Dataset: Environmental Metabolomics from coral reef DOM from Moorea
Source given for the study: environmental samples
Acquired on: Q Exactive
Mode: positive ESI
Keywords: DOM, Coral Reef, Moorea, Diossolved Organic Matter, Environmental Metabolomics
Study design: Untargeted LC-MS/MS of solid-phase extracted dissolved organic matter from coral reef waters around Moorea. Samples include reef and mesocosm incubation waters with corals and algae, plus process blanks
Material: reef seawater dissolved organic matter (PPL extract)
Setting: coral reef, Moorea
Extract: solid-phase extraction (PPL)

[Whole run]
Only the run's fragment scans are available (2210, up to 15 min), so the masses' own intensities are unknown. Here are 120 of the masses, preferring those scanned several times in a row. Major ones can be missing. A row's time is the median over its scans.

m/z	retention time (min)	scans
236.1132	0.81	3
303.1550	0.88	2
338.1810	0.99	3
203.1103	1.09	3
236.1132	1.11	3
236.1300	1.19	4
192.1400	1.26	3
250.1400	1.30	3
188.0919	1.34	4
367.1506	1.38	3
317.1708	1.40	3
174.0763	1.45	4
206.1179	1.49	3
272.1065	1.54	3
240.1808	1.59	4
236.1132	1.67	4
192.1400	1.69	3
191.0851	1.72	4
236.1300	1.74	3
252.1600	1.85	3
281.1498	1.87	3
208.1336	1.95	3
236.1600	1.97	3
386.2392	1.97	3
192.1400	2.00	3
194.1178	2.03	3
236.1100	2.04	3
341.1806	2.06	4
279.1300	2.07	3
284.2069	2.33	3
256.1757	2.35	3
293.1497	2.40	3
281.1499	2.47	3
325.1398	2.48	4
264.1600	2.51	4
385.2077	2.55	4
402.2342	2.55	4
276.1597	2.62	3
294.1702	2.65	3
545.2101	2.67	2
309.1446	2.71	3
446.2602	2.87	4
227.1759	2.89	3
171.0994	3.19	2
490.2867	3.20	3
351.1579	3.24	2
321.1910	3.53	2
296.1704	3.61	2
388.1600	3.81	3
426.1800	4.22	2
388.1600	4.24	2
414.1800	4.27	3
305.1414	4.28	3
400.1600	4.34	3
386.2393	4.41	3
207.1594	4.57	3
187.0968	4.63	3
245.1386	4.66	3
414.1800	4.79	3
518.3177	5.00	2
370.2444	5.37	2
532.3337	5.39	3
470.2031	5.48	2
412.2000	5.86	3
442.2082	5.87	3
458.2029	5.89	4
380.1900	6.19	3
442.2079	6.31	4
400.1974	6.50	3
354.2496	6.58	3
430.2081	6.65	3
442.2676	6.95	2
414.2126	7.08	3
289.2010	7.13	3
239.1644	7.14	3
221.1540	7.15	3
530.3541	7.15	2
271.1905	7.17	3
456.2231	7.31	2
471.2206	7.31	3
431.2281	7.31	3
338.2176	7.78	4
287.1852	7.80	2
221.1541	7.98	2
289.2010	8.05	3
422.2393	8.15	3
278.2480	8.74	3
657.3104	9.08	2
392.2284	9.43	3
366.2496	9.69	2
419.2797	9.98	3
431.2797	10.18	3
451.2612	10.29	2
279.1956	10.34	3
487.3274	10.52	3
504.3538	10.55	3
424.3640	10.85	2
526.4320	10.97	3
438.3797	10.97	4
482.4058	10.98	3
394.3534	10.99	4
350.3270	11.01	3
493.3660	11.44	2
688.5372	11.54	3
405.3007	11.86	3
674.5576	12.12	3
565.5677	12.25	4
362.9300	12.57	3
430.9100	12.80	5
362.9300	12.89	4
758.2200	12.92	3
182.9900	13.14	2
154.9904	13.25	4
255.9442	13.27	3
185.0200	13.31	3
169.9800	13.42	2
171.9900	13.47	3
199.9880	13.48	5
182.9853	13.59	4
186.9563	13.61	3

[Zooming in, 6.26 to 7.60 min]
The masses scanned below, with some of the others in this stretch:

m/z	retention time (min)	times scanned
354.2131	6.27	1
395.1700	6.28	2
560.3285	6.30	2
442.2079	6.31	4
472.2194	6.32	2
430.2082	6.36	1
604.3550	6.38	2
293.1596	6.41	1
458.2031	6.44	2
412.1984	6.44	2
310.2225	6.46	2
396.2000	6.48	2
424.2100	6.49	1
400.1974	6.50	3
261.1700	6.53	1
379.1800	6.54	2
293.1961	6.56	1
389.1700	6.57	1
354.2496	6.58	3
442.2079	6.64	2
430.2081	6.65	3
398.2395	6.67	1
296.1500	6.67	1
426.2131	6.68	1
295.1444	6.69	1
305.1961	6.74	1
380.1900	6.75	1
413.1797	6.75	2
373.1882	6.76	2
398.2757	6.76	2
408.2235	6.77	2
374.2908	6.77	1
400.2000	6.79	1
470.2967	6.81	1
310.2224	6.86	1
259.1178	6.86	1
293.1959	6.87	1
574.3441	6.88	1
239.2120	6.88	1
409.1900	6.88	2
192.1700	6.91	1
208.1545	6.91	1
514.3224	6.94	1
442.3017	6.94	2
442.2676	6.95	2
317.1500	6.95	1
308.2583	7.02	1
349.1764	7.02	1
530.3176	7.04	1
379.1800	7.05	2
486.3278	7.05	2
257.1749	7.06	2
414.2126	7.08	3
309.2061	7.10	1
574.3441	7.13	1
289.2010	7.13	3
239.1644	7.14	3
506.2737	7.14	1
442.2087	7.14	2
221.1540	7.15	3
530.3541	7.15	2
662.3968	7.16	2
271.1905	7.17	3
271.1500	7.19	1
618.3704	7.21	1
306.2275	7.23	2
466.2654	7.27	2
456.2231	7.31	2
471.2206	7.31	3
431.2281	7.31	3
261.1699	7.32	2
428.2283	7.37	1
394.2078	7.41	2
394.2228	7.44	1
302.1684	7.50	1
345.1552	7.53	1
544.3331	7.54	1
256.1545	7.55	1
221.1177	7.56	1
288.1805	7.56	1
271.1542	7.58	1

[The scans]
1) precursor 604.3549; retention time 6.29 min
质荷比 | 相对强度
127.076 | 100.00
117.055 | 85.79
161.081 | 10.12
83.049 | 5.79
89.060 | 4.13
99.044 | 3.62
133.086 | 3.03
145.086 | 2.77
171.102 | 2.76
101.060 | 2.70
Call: Likely formula C26H50O14 ([M+NH4]+, ion C26H54NO14+). This scan alone may not settle the call.
Candidates for C26H50O14 [M+NH4]+, with the chance of each: COC(=O)CCOCCOCCOCCOCCOCCOCCOCCOCCOCCOCCC(=O)OC, p=11%; CCOC(=O)CCOCCOCCOCCOCCOCCOCCOCCOCCOCCOCC(=O)OC, p=8%; COC(=O)COCCOCCOCCOCCOCCOCCOCCOCCOCCOCCOCC1CO1 (in silico), p=3%; other, p=78%
Fragment ions: 161.081 C7H13O4+; 127.076 C7H11O2+; 117.055 C5H9O3+; 89.060 C4H9O2+; 83.049 C5H7O+

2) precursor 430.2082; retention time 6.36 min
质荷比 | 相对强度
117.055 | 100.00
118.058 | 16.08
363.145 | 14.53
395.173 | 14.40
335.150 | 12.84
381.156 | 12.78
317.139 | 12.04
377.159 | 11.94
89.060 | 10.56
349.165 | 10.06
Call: Likely formula C20H28O9 ([M+NH4]+, ion C20H32NO9+).
Fragment ions: 377.159 C20H25O7+ (loss of 2 H2O + NH3); 363.145 C19H23O7+; 349.165 C19H25O6+; 335.150 C18H23O6+; 317.139 C18H21O5+; 117.055 C5H9O3+; 89.060 C4H9O2+

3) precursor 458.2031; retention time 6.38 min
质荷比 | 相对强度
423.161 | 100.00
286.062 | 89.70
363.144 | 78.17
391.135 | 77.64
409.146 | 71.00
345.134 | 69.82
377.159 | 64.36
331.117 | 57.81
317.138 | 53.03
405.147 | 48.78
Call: Likely formula C21H28O10 ([M+NH4]+, ion C21H32NO10+).
Fragment ions: 377.159 C20H25O7+; 363.144 C19H23O7+; 345.134 C19H21O6+; 331.117 C18H19O6+; 317.138 C18H21O5+

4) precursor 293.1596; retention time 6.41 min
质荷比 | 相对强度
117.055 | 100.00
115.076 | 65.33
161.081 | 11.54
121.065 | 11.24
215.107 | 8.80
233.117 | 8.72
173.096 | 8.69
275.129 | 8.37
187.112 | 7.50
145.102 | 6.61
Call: Tentative composition C13H25O7+. Another ion of the same compound would help confirm this.
Fragment ions: 173.096 C12H13O+; 161.081 C7H13O4+; 145.102 C11H13+; 121.065 C8H9O+; 117.055 C5H9O3+; 115.076 C6H11O2+

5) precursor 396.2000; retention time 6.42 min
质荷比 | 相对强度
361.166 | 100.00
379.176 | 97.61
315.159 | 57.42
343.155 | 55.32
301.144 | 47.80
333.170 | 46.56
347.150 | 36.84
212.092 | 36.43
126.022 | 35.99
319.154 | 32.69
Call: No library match. Formula: undetermined.

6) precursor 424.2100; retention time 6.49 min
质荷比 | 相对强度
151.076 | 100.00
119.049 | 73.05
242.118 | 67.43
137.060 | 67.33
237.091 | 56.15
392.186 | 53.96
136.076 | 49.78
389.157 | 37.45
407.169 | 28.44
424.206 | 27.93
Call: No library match. Tentative formulas, best first: C23H31NNaO5+ 0.10. Fragments with one fitting formula: 151.076 C9H11O2+, 137.060 C8H9O2+, 136.076 C8H10NO+.

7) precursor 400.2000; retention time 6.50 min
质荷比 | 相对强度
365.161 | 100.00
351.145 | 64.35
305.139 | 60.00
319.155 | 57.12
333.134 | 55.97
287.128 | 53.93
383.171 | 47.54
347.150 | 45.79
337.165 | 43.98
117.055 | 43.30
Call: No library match. Formula: undetermined. Fragments with one fitting formula: 117.055 C5H9O3+.

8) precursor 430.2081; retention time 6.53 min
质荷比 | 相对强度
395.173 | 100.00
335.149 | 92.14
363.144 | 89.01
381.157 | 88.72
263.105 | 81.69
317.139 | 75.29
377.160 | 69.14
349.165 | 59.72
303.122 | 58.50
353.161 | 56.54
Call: Likely formula C20H28O9 ([M+NH4]+, ion C20H32NO9+).
Fragment ions: 377.160 C20H25O7+ (loss of 2 H2O + NH3); 363.144 C19H23O7+; 353.161 C18H25O7+ (loss of C2H7NO2); 349.165 C19H25O6+; 335.149 C18H23O6+; 317.139 C18H21O5+; 303.122 C17H19O5+

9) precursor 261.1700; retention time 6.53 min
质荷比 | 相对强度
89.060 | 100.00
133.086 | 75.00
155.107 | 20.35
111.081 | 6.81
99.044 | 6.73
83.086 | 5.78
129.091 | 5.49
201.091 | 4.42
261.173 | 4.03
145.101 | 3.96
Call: Likely formula C13H24O5 ([M+H]+, ion C13H25O5+).
Fragment ions: 261.173 C13H25O5+ precursor; 155.107 C9H15O2+; 133.086 C6H13O3+; 129.091 C7H13O2+; 111.081 C7H11O+; 99.044 C5H7O2+; 89.060 C4H9O2+; 83.086 C6H11+

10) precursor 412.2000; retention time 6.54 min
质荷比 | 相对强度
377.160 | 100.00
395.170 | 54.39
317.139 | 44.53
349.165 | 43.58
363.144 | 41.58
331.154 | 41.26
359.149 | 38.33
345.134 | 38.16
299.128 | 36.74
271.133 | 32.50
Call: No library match. Formula: undetermined.

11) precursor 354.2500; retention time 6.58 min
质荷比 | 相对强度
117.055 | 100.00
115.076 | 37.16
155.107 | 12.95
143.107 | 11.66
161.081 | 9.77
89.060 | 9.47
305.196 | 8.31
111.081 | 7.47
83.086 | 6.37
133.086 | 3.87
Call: Likely formula C16H32O7 ([M+NH4]+, ion C16H36NO7+).
Fragment ions: 305.196 C15H29O6+; 161.081 C7H13O4+; 155.107 C9H15O2+; 143.107 C8H15O2+; 117.055 C5H9O3+; 115.076 C6H11O2+; 111.081 C7H11O+; 89.060 C4H9O2+; 83.086 C6H11+

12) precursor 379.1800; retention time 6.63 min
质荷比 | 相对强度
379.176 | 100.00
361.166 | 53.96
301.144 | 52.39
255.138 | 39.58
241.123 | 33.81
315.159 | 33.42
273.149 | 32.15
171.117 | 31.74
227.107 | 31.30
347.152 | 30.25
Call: Likely calcium adduct ion: CaC16H34NO4Cl+.

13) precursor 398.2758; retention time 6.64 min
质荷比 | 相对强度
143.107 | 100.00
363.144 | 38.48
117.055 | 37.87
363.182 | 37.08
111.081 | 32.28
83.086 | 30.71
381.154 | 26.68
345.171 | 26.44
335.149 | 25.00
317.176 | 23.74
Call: The ion is C18H40NO8+. This scan alone may not settle the call. Some main peaks are unassigned, so the spectrum may be mixed.

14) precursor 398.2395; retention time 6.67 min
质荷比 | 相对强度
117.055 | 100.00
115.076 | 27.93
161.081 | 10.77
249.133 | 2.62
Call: [M+NH4]+ of C17H32O9; best candidate, uncertain: C=COCCOCCOCCOCCOCCOCCOCC(=O)OC.
Candidates for C17H32O9 [M+NH4]+, with the chance of each: C=COCCOCCOCCOCCOCCOCCOCC(=O)OC, p=51%; CCCC(=O)OCCOCCOCCOCCOCCOCC(=O)OC, p=5%; COC(=O)COCCOCCOCCOCCOCC(=O)OC(C)(C)C, p=4%; C=COCCOCCOCCOCCOCCOCCOCCC(=O)O, p=3%; other, p=37%
Fragment ions: 161.081 C7H13O4+; 117.055 C5H9O3+; 115.076 C6H11O2+

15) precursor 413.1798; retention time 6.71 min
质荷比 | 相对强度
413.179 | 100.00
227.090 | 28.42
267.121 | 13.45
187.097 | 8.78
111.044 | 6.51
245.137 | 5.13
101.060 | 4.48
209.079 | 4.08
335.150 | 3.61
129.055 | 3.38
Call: Likely formula C18H30O9 ([M+Na]+, ion C18H30NaO9+).
Fragment ions: 413.179 C18H30NaO9+ precursor; 335.150 C18H23O6+; 267.121 C12H20NaO5+; 227.090 C9H16NaO5+; 209.079 C9H14NaO4+; 187.097 C9H15O4+; 129.055 C6H9O3+; 111.044 C6H7O2+; 101.060 C5H9O2+

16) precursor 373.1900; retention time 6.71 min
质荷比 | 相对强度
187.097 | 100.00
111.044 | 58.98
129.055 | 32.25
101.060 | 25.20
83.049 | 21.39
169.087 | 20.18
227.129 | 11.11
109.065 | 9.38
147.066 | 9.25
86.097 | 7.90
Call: Appears at about the same time as scan 15, and together they fit one molecule, C18H30O9, as [M+Na]+ there and [M+H-H2O]+ here. Going by this scan only: Possibly a dimer of the ion at 187.097. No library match. Formula: undetermined. Fragments with one fitting formula: 169.087 C9H13O3+, 147.066 C6H11O4+, 129.055 C6H9O3+, 111.044 C6H7O2+, 109.065 C7H9O+, 101.060 C5H9O2+, 86.097 C5H12N+, 83.049 C5H7O+.

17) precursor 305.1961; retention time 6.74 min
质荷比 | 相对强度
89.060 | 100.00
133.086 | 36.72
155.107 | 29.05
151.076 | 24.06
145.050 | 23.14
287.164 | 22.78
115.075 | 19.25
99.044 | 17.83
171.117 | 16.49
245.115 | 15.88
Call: Tentative composition C15H29O6+.
Fragment ions: 171.117 C13H15+; 155.107 C9H15O2+; 151.076 C9H11O2+; 145.050 C6H9O4+; 133.086 C6H13O3+; 115.075 C6H11O2+; 99.044 C5H7O2+; 89.060 C4H9O2+

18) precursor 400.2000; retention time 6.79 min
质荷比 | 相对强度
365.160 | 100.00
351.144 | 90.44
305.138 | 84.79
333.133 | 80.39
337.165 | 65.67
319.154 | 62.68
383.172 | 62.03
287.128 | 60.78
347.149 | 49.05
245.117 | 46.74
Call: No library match. Formula: undetermined.

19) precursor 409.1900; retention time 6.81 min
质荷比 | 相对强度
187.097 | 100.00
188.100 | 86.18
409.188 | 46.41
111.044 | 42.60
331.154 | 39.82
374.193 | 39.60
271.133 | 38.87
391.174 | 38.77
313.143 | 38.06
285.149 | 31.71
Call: Likely calcium adduct ion: CaC17H36NO5Cl+. This scan alone may not settle the call.

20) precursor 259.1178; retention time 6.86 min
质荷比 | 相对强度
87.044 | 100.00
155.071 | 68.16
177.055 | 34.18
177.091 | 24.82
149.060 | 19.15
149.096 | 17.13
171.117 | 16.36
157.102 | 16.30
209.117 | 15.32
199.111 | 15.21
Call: Likely formula C12H18O6 ([M+H]+, ion C12H19O6+).
Fragment ions: 177.091 C11H13O2+; 177.055 C10H9O3+; 155.071 C8H11O3+; 149.096 C10H13O+; 149.060 C9H9O2+; 87.044 C4H7O2+

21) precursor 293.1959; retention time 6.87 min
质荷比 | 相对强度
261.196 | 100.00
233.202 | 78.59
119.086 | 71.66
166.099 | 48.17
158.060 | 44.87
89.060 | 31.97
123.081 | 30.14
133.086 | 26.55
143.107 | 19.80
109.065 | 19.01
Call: The ion is C14H29O6+. This scan alone may not settle the call.

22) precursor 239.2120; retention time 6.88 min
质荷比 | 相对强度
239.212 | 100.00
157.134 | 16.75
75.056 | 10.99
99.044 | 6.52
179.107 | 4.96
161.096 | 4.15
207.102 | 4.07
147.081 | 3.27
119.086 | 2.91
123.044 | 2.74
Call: Tentative composition C14H27N2O+. This scan alone may not settle the call.

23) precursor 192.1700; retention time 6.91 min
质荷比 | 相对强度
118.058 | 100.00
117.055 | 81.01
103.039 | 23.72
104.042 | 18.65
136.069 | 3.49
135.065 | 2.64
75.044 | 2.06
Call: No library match. Formula: undetermined.

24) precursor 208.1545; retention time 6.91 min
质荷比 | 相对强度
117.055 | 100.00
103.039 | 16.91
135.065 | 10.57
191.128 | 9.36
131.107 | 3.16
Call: Likely formula C9H18O4 ([M+NH4]+, ion C9H22NO4+). Some main peaks are unassigned, so the spectrum may be mixed.

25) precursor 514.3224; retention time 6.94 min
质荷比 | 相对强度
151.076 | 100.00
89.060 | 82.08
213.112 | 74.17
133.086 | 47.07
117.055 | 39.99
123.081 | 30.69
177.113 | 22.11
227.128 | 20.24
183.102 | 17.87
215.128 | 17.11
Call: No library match. Tentative formulas, best first: C23H48NO11+ 0.85. If right, neutral C23H44O11, [M+NH4]+. If C23H48NO11+: assigned ions: 227.128 C12H19O4+, 215.128 C11H19O4+, 213.112 C11H17O4+, 183.102 C10H15O3+, 177.113 C8H17O4+, 151.076 C9H11O2+, 133.086 C6H13O3+, 123.081 C8H11O+, 117.055 C5H9O3+, 89.060 C4H9O2+.

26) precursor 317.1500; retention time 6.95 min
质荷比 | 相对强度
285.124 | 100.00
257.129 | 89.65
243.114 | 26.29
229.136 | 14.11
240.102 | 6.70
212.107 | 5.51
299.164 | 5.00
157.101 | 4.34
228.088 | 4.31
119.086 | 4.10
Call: Likely formula C17H20N2O4 ([M+H]+, ion C17H21N2O4+).
Fragment ions: 285.124 C16H17N2O3+ (loss of CH4O); 257.129 C15H17N2O2+ (loss of C2H4O2); 243.114 C14H15N2O2+ (loss of C3H6O2); 240.102 C15H14NO2+ (loss of C2H7NO2); 212.107 C14H14NO+; 157.101 C12H13+; 119.086 C9H11+

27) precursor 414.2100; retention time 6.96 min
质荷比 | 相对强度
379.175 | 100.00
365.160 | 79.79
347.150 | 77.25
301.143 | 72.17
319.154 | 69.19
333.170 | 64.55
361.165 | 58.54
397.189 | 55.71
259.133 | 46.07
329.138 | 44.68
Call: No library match. Formula: undetermined.

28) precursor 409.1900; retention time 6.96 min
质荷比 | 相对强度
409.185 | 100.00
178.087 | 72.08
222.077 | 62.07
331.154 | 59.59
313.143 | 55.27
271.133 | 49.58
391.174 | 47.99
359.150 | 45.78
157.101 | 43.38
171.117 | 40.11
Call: Likely calcium adduct ion: CaC17H36NO5Cl+.

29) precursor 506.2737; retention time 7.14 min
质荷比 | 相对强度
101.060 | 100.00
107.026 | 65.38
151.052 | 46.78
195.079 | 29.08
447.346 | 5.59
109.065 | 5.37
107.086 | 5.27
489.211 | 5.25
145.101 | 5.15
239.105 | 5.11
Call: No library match. Formula: undetermined. Fragments with one fitting formula: 145.101 C11H13+, 109.065 C7H9O+, 107.086 C8H11+, 101.060 C5H9O2+.

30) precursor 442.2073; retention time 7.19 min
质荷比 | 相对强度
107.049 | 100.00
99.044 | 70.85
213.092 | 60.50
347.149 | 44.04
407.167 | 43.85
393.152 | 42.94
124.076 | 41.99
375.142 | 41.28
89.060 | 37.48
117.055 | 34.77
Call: The ion is C21H32NO9+.
Fragment ions: 347.149 C19H23O6+; 213.092 C14H13O2+; 117.055 C5H9O3+; 107.049 C7H7O+; 99.044 C5H7O2+; 89.060 C4H9O2+

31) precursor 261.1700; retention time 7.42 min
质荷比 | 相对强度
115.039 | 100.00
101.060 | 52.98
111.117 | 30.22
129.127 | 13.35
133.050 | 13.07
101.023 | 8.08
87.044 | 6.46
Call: Likely formula C13H24O5 ([M+H]+, ion C13H25O5+).
Candidates for C13H24O5 [M+H]+, with the chance of each: COC(=O)CCC(=O)OCCCCCCCCO (in silico), p=13%; other, p=87%
Fragment ions: 133.050 C5H9O4+; 129.127 C8H17O+; 115.039 C5H7O3+; 111.117 C8H15+; 101.060 C5H9O2+; 101.023 C4H5O3+; 87.044 C4H7O2+

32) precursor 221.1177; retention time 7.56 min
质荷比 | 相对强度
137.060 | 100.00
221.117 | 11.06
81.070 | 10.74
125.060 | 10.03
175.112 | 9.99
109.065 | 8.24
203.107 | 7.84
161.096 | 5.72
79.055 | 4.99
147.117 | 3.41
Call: The ion is C13H17O3+.
Fragment ions: 221.117 C13H17O3+ precursor; 203.107 C13H15O2+ (loss of H2O); 175.112 C12H15O+ (loss of CH2O2); 161.096 C11H13O+ (loss of C2H4O2); 137.060 C8H9O2+ (loss of C5H8O); 125.060 C7H9O2+ (loss of C6H8O); 109.065 C7H9O+; 81.070 C6H9+; 79.055 C6H7+

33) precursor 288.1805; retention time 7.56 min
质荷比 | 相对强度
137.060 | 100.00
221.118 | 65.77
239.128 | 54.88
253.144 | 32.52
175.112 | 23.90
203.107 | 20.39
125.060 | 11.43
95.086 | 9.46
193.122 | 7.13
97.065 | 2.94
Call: Likely formula C14H22O5 ([M+NH4]+, ion C14H26NO5+).
Fragment ions: 253.144 C14H21O4+ (loss of H2O + NH3); 239.128 C13H19O4+; 221.118 C13H17O3+; 203.107 C13H15O2+; 193.122 C12H17O2+; 175.112 C12H15O+; 137.060 C8H9O2+; 125.060 C7H9O2+; 95.086 C7H11+

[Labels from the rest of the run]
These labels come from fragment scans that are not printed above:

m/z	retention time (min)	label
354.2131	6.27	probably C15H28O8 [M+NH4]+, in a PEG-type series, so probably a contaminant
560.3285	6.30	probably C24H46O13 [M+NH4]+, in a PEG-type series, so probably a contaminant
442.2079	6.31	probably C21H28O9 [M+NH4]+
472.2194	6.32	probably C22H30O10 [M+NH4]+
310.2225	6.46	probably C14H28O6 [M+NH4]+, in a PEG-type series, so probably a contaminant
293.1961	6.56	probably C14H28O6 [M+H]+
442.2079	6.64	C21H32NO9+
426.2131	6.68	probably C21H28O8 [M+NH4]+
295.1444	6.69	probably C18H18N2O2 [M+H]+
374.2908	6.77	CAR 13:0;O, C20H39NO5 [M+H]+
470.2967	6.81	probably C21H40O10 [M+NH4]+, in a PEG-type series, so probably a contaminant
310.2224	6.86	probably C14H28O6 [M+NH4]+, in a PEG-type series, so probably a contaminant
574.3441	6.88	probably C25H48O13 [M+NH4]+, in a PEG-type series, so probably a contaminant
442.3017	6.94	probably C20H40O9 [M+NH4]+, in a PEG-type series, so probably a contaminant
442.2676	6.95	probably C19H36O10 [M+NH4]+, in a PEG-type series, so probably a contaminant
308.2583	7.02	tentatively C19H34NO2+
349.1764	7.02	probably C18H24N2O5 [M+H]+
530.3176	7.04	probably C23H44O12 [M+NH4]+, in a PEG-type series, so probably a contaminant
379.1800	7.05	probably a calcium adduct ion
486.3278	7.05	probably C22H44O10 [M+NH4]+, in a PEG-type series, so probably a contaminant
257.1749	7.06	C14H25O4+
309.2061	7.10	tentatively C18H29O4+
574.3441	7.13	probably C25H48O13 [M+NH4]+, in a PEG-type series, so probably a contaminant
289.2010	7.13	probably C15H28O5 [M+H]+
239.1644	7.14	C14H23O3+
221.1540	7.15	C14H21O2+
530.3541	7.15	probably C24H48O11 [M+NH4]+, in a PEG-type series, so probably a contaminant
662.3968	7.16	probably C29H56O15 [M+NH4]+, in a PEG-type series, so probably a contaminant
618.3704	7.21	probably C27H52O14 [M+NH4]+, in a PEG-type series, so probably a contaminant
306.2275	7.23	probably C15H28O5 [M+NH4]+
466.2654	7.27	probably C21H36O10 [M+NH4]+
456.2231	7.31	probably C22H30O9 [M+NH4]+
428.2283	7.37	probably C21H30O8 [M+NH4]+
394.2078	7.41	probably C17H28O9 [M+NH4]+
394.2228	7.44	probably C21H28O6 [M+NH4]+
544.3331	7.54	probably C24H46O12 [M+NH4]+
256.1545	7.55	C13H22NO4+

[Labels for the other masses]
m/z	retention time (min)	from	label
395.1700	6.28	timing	probably [M+H-H2O]+ of the molecule that gives 430.2082 (C20H28O9)
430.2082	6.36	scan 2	probably C20H28O9 [M+NH4]+
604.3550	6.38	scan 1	probably C26H50O14 [M+NH4]+, in a PEG-type series, so probably a contaminant
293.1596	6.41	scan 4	tentatively C13H25O7+
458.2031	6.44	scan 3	probably C21H28O10 [M+NH4]+
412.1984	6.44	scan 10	no label
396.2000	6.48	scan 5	no label
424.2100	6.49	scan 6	no label
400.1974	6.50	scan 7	no label
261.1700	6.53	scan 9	probably C13H24O5 [M+H]+
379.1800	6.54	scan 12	probably a calcium adduct ion
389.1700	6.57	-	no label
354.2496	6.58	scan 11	probably C16H32O7 [M+NH4]+, in a PEG-type series, so probably a contaminant
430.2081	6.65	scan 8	probably C20H28O9 [M+NH4]+
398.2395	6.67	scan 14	tentatively C=COCCOCCOCCOCCOCCOCCOCC(=O)OC, C17H32O9 [M+NH4]+, usually a lab contaminant
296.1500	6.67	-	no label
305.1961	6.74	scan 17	tentatively C15H29O6+
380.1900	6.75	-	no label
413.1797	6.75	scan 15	probably C18H30O9 [M+Na]+
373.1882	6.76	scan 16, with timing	probably [M+H-H2O]+ of the molecule that gives 413.1797 (C18H30O9)
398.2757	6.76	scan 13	probably C18H40NO8+ (the spectrum may be mixed), in a PEG-type series, so probably a contaminant
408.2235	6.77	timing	probably [M+NH4]+ of the molecule that gives 413.1797 (C18H30O9)
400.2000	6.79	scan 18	no label
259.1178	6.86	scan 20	probably C12H18O6 [M+H]+
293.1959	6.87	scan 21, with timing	probably [M+H]+ of the molecule that gives 310.2224 (C14H28O6), in a PEG-type series, so probably a contaminant
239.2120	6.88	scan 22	tentatively C14H27N2O+
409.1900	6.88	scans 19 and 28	probably a calcium adduct ion
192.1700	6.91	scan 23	no label
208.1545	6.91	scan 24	probably C9H18O4 [M+NH4]+ (the spectrum may be mixed)
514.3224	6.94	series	probably a PEG-type polymer or detergent, one of a series 44.026 Da apart in neutral mass
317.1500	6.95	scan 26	probably C17H20N2O4 [M+H]+
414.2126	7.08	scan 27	no label
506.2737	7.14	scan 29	no label
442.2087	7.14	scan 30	C21H32NO9+
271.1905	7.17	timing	probably [M+H-H2O]+ of the molecule that gives 289.2010 (C15H28O5)
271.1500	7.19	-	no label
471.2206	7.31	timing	probably [M+Na]+ of the molecule that gives 466.2654 (C21H36O10)
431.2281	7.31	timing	probably [M+H-H2O]+ of the molecule that gives 466.2654 (C21H36O10)
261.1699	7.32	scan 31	probably C13H24O5 [M+H]+
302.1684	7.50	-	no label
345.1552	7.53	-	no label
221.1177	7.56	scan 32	C13H17O3+
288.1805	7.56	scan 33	probably C14H22O5 [M+NH4]+
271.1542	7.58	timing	probably [M+H]+ of the molecule that gives 288.1805 (C14H22O5)

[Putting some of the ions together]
- At 6.36 min, 2 masses probably come from one molecule, C20H28O9: 430.2082 [M+NH4]+ and 395.1700 [M+H-H2O]+.
- At 6.75 min, 3 masses probably come from one molecule, C18H30O9: 413.1797 [M+Na]+, 408.2235 [M+NH4]+ and 373.1882 [M+H-H2O]+.
- At 6.86 min, 2 masses probably come from one molecule, C14H28O6, in a PEG-type series, so probably a contaminant: 310.2224 [M+NH4]+ and 293.1959 [M+H]+.
- At 7.13 min, 2 masses probably come from one molecule, C15H28O5: 289.2010 [M+H]+ and 271.1905 [M+H-H2O]+.
- At 7.27 min, 3 masses probably come from one molecule, C21H36O10: 466.2654 [M+NH4]+, 471.2206 [M+Na]+ and 431.2281 [M+H-H2O]+.
- At 7.56 min, 2 masses probably come from one molecule, C14H22O5: 288.1805 [M+NH4]+ and 271.1542 [M+H]+.